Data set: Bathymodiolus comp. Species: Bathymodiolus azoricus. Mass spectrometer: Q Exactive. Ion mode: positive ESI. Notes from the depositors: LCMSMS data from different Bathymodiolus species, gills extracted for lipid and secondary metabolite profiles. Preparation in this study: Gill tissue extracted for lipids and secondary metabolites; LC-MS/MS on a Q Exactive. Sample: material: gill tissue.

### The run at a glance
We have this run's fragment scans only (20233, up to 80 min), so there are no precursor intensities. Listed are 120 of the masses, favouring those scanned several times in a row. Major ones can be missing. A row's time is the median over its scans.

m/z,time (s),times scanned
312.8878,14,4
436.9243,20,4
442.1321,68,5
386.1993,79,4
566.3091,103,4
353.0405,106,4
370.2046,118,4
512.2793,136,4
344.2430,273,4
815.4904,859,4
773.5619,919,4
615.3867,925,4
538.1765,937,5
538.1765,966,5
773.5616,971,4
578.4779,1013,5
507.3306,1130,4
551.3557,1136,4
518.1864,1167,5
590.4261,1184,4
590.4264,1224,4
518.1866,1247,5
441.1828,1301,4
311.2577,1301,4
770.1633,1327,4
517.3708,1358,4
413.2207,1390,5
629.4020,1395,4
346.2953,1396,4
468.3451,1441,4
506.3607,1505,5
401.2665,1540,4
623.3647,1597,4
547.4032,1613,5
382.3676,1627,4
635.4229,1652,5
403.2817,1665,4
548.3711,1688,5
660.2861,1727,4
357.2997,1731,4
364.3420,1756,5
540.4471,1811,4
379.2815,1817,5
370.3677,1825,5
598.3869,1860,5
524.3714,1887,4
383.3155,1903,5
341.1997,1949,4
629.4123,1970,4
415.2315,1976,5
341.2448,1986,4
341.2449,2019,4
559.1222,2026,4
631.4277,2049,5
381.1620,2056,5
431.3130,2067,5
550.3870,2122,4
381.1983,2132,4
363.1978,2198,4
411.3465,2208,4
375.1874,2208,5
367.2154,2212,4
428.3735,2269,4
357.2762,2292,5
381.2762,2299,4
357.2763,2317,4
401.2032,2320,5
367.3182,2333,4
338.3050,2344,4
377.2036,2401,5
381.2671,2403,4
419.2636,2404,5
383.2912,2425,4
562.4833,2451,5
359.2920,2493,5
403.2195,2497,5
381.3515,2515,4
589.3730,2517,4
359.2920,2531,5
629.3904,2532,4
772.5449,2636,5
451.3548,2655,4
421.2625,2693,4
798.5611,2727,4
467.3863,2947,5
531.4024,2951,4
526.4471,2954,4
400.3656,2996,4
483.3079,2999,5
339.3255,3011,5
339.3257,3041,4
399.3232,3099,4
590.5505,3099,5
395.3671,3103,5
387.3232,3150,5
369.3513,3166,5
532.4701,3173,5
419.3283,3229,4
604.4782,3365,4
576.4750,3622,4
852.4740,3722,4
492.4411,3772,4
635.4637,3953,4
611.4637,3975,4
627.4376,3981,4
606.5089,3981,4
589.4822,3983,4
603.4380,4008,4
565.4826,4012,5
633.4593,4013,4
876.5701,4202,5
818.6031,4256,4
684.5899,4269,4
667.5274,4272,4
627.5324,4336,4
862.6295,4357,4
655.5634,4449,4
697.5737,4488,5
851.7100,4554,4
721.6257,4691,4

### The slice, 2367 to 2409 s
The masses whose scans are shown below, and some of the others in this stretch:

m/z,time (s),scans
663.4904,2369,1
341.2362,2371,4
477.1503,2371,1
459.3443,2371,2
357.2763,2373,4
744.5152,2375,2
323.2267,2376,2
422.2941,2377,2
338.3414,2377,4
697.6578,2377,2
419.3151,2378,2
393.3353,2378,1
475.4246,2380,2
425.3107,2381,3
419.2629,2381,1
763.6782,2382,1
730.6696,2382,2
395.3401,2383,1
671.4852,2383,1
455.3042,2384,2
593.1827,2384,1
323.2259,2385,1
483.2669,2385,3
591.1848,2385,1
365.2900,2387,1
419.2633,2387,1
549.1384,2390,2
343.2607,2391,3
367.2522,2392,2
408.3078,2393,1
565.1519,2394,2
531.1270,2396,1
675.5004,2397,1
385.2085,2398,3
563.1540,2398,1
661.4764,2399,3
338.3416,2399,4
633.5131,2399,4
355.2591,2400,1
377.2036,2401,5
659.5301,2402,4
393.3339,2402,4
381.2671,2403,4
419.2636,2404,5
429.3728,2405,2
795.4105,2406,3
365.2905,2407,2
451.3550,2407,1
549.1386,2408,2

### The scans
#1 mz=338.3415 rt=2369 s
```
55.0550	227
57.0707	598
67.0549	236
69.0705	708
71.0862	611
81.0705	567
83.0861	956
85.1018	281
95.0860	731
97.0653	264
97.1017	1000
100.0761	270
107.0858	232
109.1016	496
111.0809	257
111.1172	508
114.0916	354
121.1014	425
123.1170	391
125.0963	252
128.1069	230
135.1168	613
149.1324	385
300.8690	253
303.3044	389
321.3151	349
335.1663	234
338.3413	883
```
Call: Ion formula C22H44NO+; adduct and structure open. (p = 1.00).
Peaks:
55.0550 C4H7+
57.0707 C4H9+
67.0549 C5H7+
69.0705 C5H9+
71.0862 C5H11+
81.0705 C6H9+
83.0861 C6H11+
85.1018 C6H13+
95.0860 C7H11+
97.0653 C6H9O+
97.1017 C7H13+
100.0761 C5H10NO+
107.0858 C8H11+
109.1016 C8H13+
111.0809 C7H11O+
111.1172 C8H15+
114.0916 C6H12NO+
121.1014 C9H13+
123.1170 C9H15+
125.0963 C8H13O+
128.1069 C7H14NO+
135.1168 C10H15+
149.1324 C11H17+
303.3044 C22H39+ loss of H2O + NH3
321.3151 C22H41O+ loss of NH3
338.3413 C22H44NO+ (precursor)

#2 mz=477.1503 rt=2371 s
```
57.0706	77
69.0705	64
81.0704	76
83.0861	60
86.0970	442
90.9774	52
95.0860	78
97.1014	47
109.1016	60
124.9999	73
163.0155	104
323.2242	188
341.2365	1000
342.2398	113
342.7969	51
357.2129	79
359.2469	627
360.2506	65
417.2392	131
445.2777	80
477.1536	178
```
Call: By mass alone: 109.1016 C8H13+, 95.0860 C7H11+, 86.0970 C5H12N+, 83.0861 C6H11+, 81.0704 C6H9+, 69.0705 C5H9+, 57.0706 C4H9+.

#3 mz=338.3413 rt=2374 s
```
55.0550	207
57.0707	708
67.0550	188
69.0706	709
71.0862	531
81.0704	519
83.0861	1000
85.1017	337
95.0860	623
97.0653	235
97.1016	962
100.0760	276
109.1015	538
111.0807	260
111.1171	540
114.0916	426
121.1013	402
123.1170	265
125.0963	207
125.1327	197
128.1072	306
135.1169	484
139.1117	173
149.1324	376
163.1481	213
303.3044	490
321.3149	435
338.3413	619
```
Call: Ion formula C22H44NO+; adduct and structure open. (p = 1.00).
Peaks:
55.0550 C4H7+
57.0707 C4H9+
67.0550 C5H7+
69.0706 C5H9+
71.0862 C5H11+
81.0704 C6H9+
83.0861 C6H11+
85.1017 C6H13+
95.0860 C7H11+
97.0653 C6H9O+
97.1016 C7H13+
100.0760 C5H10NO+
109.1015 C8H13+
111.0807 C7H11O+
111.1171 C8H15+
114.0916 C6H12NO+
121.1013 C9H13+
123.1170 C9H15+
125.0963 C8H13O+
125.1327 C9H17+
128.1072 C7H14NO+
135.1169 C10H15+
139.1117 C9H15O+ loss of C13H29N
149.1324 C11H17+
163.1481 C12H19+
303.3044 C22H39+ loss of H2O + NH3
338.3413 C22H44NO+ (precursor)

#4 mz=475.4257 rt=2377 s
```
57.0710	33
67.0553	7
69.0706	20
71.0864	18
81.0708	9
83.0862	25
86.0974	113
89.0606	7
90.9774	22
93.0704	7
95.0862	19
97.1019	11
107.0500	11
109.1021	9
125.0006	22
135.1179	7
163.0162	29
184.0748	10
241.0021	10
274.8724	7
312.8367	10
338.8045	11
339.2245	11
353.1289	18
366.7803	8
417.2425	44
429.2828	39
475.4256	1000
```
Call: By mass alone: 107.0500 C7H7O+, 97.1019 C7H13+, 95.0862 C7H11+, 93.0704 C7H9+, 83.0862 C6H11+, 69.0706 C5H9+.

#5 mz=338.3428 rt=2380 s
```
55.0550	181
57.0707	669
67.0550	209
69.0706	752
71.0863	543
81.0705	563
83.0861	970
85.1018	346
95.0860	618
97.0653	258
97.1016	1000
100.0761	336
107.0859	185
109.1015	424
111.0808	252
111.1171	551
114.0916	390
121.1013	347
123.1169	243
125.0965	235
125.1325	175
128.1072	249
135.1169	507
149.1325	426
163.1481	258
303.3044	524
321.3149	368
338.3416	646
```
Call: Ion formula C22H44NO+; adduct and structure open. (p = 1.00). Class: Fatty Acyls.
Peaks:
55.0550 C4H7+
57.0707 C4H9+
67.0550 C5H7+
69.0706 C5H9+
71.0863 C5H11+
81.0705 C6H9+
83.0861 C6H11+
85.1018 C6H13+
95.0860 C7H11+
97.0653 C6H9O+
97.1016 C7H13+
100.0761 C5H10NO+
107.0859 C8H11+
109.1015 C8H13+
111.0808 C7H11O+
111.1171 C8H15+
114.0916 C6H12NO+
121.1013 C9H13+
123.1169 C9H15+
125.0965 C8H13O+
125.1325 C9H17+
128.1072 C7H14NO+
135.1169 C10H15+
149.1325 C11H17+
163.1481 C12H19+
303.3044 C22H39+ loss of H2O + NH3
338.3416 C22H44NO+ (precursor)

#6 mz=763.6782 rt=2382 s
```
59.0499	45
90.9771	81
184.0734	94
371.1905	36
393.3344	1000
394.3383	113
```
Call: Best ion formula, uncertain: C46H92NaO6+. Another ion of the same compound would help confirm this. (p = 0.65).
Peaks:
59.0499 C3H7O+
393.3344 C23H46NaO3+

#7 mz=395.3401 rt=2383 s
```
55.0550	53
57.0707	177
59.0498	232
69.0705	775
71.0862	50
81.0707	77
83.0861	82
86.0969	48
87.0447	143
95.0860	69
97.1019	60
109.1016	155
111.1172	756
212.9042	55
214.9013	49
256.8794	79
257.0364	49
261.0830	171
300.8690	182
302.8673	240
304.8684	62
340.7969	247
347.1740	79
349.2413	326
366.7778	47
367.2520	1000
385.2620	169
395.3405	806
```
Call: By mass alone: 111.1172 C8H15+, 109.1016 C8H13+, 97.1019 C7H13+, 95.0860 C7H11+, 87.0447 C4H7O2+, 83.0861 C6H11+, 81.0707 C6H9+, 71.0862 C5H11+, 69.0705 C5H9+, 59.0498 C3H7O+.

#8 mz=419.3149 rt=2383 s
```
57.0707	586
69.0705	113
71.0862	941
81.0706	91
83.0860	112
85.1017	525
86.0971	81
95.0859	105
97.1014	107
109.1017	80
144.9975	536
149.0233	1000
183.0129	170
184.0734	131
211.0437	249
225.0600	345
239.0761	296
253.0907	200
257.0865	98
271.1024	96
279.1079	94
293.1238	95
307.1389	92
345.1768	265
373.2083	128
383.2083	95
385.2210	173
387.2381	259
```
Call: C26H43O4+; most likely C26H42O4 as [M+H]+. No structure assigned. (p = 0.97).
Possible structures for C26H42O4 [M+H]+ (probability):
Maxacalcitol, C=C1C(=CC=C2CCCC3(C)C2CCC3C(C)OCCC(C)(C)O)CC(O)CC1O, p=35%
Diisononyl phthalate, CC(C)CCCCCCOC(=O)c1ccccc1C(=O)OCCCCCCC(C)C, p=9%
Octyl decyl phthalate, CCCCCCCCCCOC(=O)c1ccccc1C(=O)OCCCCCCCC, p=4%
none of these, p=52%
Peaks:
57.0707 C4H9+
69.0705 C5H9+
71.0862 C5H11+
81.0706 C6H9+
83.0860 C6H11+
85.1017 C6H13+
95.0859 C7H11+
97.1014 C7H13+
109.1017 C8H13+
149.0233 C8H5O3+

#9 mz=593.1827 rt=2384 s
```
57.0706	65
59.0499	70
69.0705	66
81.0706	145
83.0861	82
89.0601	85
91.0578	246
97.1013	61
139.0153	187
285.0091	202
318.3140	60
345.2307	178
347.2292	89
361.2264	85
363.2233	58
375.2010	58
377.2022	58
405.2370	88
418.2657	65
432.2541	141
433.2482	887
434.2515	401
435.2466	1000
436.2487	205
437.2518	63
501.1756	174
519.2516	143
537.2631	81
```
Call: By mass alone: 97.1013 C7H13+, 89.0601 C4H9O2+, 83.0861 C6H11+, 81.0706 C6H9+, 69.0705 C5H9+, 59.0499 C3H7O+, 57.0706 C4H9+.

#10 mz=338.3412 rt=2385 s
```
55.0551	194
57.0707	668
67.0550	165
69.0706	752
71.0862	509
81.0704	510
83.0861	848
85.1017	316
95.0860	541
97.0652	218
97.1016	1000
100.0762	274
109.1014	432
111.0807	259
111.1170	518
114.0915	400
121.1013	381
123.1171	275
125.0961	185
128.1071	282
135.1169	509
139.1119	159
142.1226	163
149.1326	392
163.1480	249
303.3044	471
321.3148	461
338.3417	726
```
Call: Ion formula C22H44NO+; adduct and structure open. (p = 1.00).
Peaks:
55.0551 C4H7+
57.0707 C4H9+
67.0550 C5H7+
69.0706 C5H9+
71.0862 C5H11+
81.0704 C6H9+
83.0861 C6H11+
85.1017 C6H13+
95.0860 C7H11+
97.0652 C6H9O+
97.1016 C7H13+
100.0762 C5H10NO+
109.1014 C8H13+
111.0807 C7H11O+
111.1170 C8H15+
114.0915 C6H12NO+
121.1013 C9H13+
123.1171 C9H15+
125.0961 C8H13O+
128.1071 C7H14NO+
135.1169 C10H15+
139.1119 C9H15O+ loss of C13H29N
142.1226 C8H16NO+ loss of C14H28
149.1326 C11H17+
163.1480 C12H19+
338.3417 C22H44NO+ (precursor)

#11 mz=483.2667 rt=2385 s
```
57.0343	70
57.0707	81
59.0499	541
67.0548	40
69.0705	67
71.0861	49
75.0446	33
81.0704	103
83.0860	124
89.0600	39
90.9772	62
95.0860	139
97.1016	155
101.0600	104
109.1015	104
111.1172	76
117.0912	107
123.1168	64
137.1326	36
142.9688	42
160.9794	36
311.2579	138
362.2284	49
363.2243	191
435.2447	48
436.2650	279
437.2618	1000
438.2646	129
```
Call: Precursor loses CH2O2 to 437.2618. By mass alone: 123.1168 C9H15+, 117.0912 C6H13O2+, 111.1172 C8H15+, 109.1015 C8H13+, 101.0600 C5H9O2+, 97.1016 C7H13+, 95.0860 C7H11+, 83.0860 C6H11+, 81.0704 C6H9+, 69.0705 C5H9+.

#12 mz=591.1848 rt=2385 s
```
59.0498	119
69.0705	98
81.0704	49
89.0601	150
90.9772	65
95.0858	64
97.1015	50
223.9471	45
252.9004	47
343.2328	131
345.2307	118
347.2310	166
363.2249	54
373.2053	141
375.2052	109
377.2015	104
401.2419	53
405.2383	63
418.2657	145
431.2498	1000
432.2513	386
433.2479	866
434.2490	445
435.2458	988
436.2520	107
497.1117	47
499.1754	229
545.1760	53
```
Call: By mass alone: 95.0858 C7H11+, 89.0601 C4H9O2+, 69.0705 C5H9+, 59.0498 C3H7O+.

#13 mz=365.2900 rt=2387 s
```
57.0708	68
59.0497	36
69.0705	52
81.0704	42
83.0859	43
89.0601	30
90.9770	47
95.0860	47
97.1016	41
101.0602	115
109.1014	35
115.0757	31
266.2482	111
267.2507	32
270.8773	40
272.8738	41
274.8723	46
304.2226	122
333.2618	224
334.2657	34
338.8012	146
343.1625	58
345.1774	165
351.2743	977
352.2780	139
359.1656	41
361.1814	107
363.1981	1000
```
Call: By mass alone: 101.0602 C5H9O2+, 69.0705 C5H9+.

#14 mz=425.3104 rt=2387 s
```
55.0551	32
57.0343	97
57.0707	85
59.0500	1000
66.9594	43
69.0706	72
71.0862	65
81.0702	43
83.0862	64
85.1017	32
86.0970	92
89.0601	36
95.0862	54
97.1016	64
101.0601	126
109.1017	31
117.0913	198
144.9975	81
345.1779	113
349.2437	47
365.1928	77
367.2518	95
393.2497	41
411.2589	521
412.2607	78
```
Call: [M+H]+ of C21H44O8; probably PPG (7), CC(O)COC(C)COC(C)COC(C)COC(C)COC(C)COC(C)CO or a near isomer. (p = 0.84).
Possible structures for C21H44O8 [M+H]+ (probability):
PPG (7), CC(O)COC(C)COC(C)COC(C)COC(C)COC(C)COC(C)CO, p=33%
CC(O)COCC(C)OCC(C)OCC(C)OCC(C)OCC(C)OCC(C)O, p=6%
none of these, p=61%
Peaks:
57.0343 C3H5O+
57.0707 C4H9+
59.0500 C3H7O+
69.0706 C5H9+
71.0862 C5H11+
81.0702 C6H9+
83.0862 C6H11+
95.0862 C7H11+
97.1016 C7H13+
101.0601 C5H9O2+
117.0913 C6H13O2+

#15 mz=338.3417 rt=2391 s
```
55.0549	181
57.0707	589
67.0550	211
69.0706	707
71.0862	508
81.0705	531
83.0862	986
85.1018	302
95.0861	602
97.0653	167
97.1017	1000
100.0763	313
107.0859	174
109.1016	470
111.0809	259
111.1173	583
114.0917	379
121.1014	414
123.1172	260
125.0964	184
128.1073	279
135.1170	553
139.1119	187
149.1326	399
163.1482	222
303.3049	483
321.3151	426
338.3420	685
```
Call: Ion formula C22H44NO+; adduct and structure open. (p = 1.00).
Peaks:
55.0549 C4H7+
57.0707 C4H9+
67.0550 C5H7+
69.0706 C5H9+
71.0862 C5H11+
81.0705 C6H9+
83.0862 C6H11+
85.1018 C6H13+
95.0861 C7H11+
97.0653 C6H9O+
97.1017 C7H13+
100.0763 C5H10NO+
107.0859 C8H11+
109.1016 C8H13+
111.0809 C7H11O+
111.1173 C8H15+
114.0917 C6H12NO+
121.1014 C9H13+
123.1172 C9H15+
125.0964 C8H13O+
128.1073 C7H14NO+
135.1170 C10H15+
139.1119 C9H15O+ loss of C13H29N
149.1326 C11H17+
163.1482 C12H19+
303.3049 C22H39+ loss of H2O + NH3
321.3151 C22H41O+ loss of NH3
338.3420 C22H44NO+ (precursor)

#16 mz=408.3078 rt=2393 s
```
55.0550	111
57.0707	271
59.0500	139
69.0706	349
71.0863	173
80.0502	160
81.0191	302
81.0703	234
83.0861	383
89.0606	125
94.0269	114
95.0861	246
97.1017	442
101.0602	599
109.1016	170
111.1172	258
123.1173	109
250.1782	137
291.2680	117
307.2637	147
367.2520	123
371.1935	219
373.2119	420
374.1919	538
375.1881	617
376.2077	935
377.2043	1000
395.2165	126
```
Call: By mass alone: 123.1173 C9H15+, 111.1172 C8H15+, 109.1016 C8H13+, 101.0602 C5H9O2+, 97.1017 C7H13+, 95.0861 C7H11+, 83.0861 C6H11+, 81.0703 C6H9+, 80.0502 C5H6N+, 71.0863 C5H11+, 69.0706 C5H9+.

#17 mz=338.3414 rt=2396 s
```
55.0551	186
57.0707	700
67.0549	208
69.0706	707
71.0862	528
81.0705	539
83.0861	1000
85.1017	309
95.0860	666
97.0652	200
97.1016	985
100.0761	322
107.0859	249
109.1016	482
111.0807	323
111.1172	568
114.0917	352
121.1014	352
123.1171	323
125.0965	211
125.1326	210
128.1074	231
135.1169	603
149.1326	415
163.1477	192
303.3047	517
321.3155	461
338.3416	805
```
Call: Ion formula C22H44NO+; adduct and structure open. (p = 1.00).
Peaks:
55.0551 C4H7+
57.0707 C4H9+
67.0549 C5H7+
69.0706 C5H9+
71.0862 C5H11+
81.0705 C6H9+
83.0861 C6H11+
85.1017 C6H13+
95.0860 C7H11+
97.0652 C6H9O+
97.1016 C7H13+
100.0761 C5H10NO+
107.0859 C8H11+
109.1016 C8H13+
111.0807 C7H11O+
111.1172 C8H15+
114.0917 C6H12NO+
121.1014 C9H13+
123.1171 C9H15+
125.0965 C8H13O+
125.1326 C9H17+
128.1074 C7H14NO+
135.1169 C10H15+
149.1326 C11H17+
163.1477 C12H19+
303.3047 C22H39+ loss of H2O + NH3
321.3155 C22H41O+ loss of NH3
338.3416 C22H44NO+ (precursor)

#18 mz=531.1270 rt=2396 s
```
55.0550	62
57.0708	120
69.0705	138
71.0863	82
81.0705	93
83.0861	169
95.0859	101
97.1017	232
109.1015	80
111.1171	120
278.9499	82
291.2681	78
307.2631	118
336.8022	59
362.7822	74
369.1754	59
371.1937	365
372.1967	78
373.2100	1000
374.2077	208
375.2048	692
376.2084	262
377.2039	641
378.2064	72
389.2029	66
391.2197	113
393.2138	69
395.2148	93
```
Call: By mass alone: 111.1171 C8H15+, 109.1015 C8H13+, 97.1017 C7H13+, 95.0859 C7H11+, 83.0861 C6H11+, 81.0705 C6H9+, 69.0705 C5H9+.

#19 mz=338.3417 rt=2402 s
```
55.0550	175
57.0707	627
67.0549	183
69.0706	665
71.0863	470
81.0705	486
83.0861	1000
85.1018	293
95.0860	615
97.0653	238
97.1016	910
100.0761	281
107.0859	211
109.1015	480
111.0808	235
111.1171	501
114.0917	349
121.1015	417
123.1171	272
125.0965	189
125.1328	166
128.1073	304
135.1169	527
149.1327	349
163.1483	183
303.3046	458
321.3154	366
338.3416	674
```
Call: Ion formula C22H44NO+; adduct and structure open. (p = 1.00). Class: Fatty Acyls.
Peaks:
55.0550 C4H7+
57.0707 C4H9+
67.0549 C5H7+
69.0706 C5H9+
71.0863 C5H11+
81.0705 C6H9+
83.0861 C6H11+
85.1018 C6H13+
95.0860 C7H11+
97.0653 C6H9O+
97.1016 C7H13+
100.0761 C5H10NO+
107.0859 C8H11+
109.1015 C8H13+
111.0808 C7H11O+
111.1171 C8H15+
114.0917 C6H12NO+
121.1015 C9H13+
123.1171 C9H15+
125.0965 C8H13O+
125.1328 C9H17+
128.1073 C7H14NO+
135.1169 C10H15+
149.1327 C11H17+
163.1483 C12H19+
303.3046 C22H39+ loss of H2O + NH3
321.3154 C22H41O+ loss of NH3
338.3416 C22H44NO+ (precursor)

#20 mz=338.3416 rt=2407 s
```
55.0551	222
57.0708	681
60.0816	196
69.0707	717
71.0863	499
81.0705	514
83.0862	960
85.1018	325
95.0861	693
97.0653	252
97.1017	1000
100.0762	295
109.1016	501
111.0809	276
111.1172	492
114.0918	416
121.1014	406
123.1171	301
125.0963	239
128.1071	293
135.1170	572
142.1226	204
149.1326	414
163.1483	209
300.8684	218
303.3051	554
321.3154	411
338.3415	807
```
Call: Ion formula C22H44NO+; adduct and structure open. (p = 1.00).
Peaks:
55.0551 C4H7+
57.0708 C4H9+
60.0816 C3H10N+
69.0707 C5H9+
71.0863 C5H11+
81.0705 C6H9+
83.0862 C6H11+
85.1018 C6H13+
95.0861 C7H11+
97.0653 C6H9O+
97.1017 C7H13+
100.0762 C5H10NO+
109.1016 C8H13+
111.0809 C7H11O+
111.1172 C8H15+
114.0918 C6H12NO+
121.1014 C9H13+
123.1171 C9H15+
125.0963 C8H13O+
128.1071 C7H14NO+
135.1170 C10H15+
142.1226 C8H16NO+ loss of C14H28
149.1326 C11H17+
163.1483 C12H19+
303.3051 C22H39+ loss of H2O + NH3
321.3154 C22H41O+ loss of NH3
338.3415 C22H44NO+ (precursor)

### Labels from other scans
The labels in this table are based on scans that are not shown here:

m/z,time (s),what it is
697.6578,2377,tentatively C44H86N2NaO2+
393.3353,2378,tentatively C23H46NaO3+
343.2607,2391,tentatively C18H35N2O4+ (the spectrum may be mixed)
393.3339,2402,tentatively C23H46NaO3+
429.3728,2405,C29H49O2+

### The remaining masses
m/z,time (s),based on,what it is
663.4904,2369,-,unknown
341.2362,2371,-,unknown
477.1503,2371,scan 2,unknown
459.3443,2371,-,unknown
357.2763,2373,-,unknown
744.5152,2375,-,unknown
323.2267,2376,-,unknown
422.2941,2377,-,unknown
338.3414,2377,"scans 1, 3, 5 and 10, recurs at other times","C22H44NO+ (perhaps background, or a peak's tail)"
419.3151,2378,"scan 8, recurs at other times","probably C26H42O4 [M+H]+ (perhaps background, or a peak's tail)"
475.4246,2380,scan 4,unknown
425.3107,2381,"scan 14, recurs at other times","likely PPG (7) or an isomer, C21H44O8 [M+H]+, usually a lab contaminant (perhaps background, or a peak's tail)"
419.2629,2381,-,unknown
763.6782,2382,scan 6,tentatively C46H92NaO6+
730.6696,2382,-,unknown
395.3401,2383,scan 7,unknown
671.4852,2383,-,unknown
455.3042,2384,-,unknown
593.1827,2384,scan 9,unknown
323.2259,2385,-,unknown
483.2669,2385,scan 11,unknown
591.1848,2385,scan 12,unknown
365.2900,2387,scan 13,unknown
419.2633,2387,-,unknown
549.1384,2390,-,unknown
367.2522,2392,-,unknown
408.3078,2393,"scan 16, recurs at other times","unknown (perhaps background, or a peak's tail)"
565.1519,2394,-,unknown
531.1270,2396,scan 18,unknown
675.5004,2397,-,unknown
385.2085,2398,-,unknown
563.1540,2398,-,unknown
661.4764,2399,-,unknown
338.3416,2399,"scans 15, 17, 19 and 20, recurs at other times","C22H44NO+ (perhaps background, or a peak's tail)"
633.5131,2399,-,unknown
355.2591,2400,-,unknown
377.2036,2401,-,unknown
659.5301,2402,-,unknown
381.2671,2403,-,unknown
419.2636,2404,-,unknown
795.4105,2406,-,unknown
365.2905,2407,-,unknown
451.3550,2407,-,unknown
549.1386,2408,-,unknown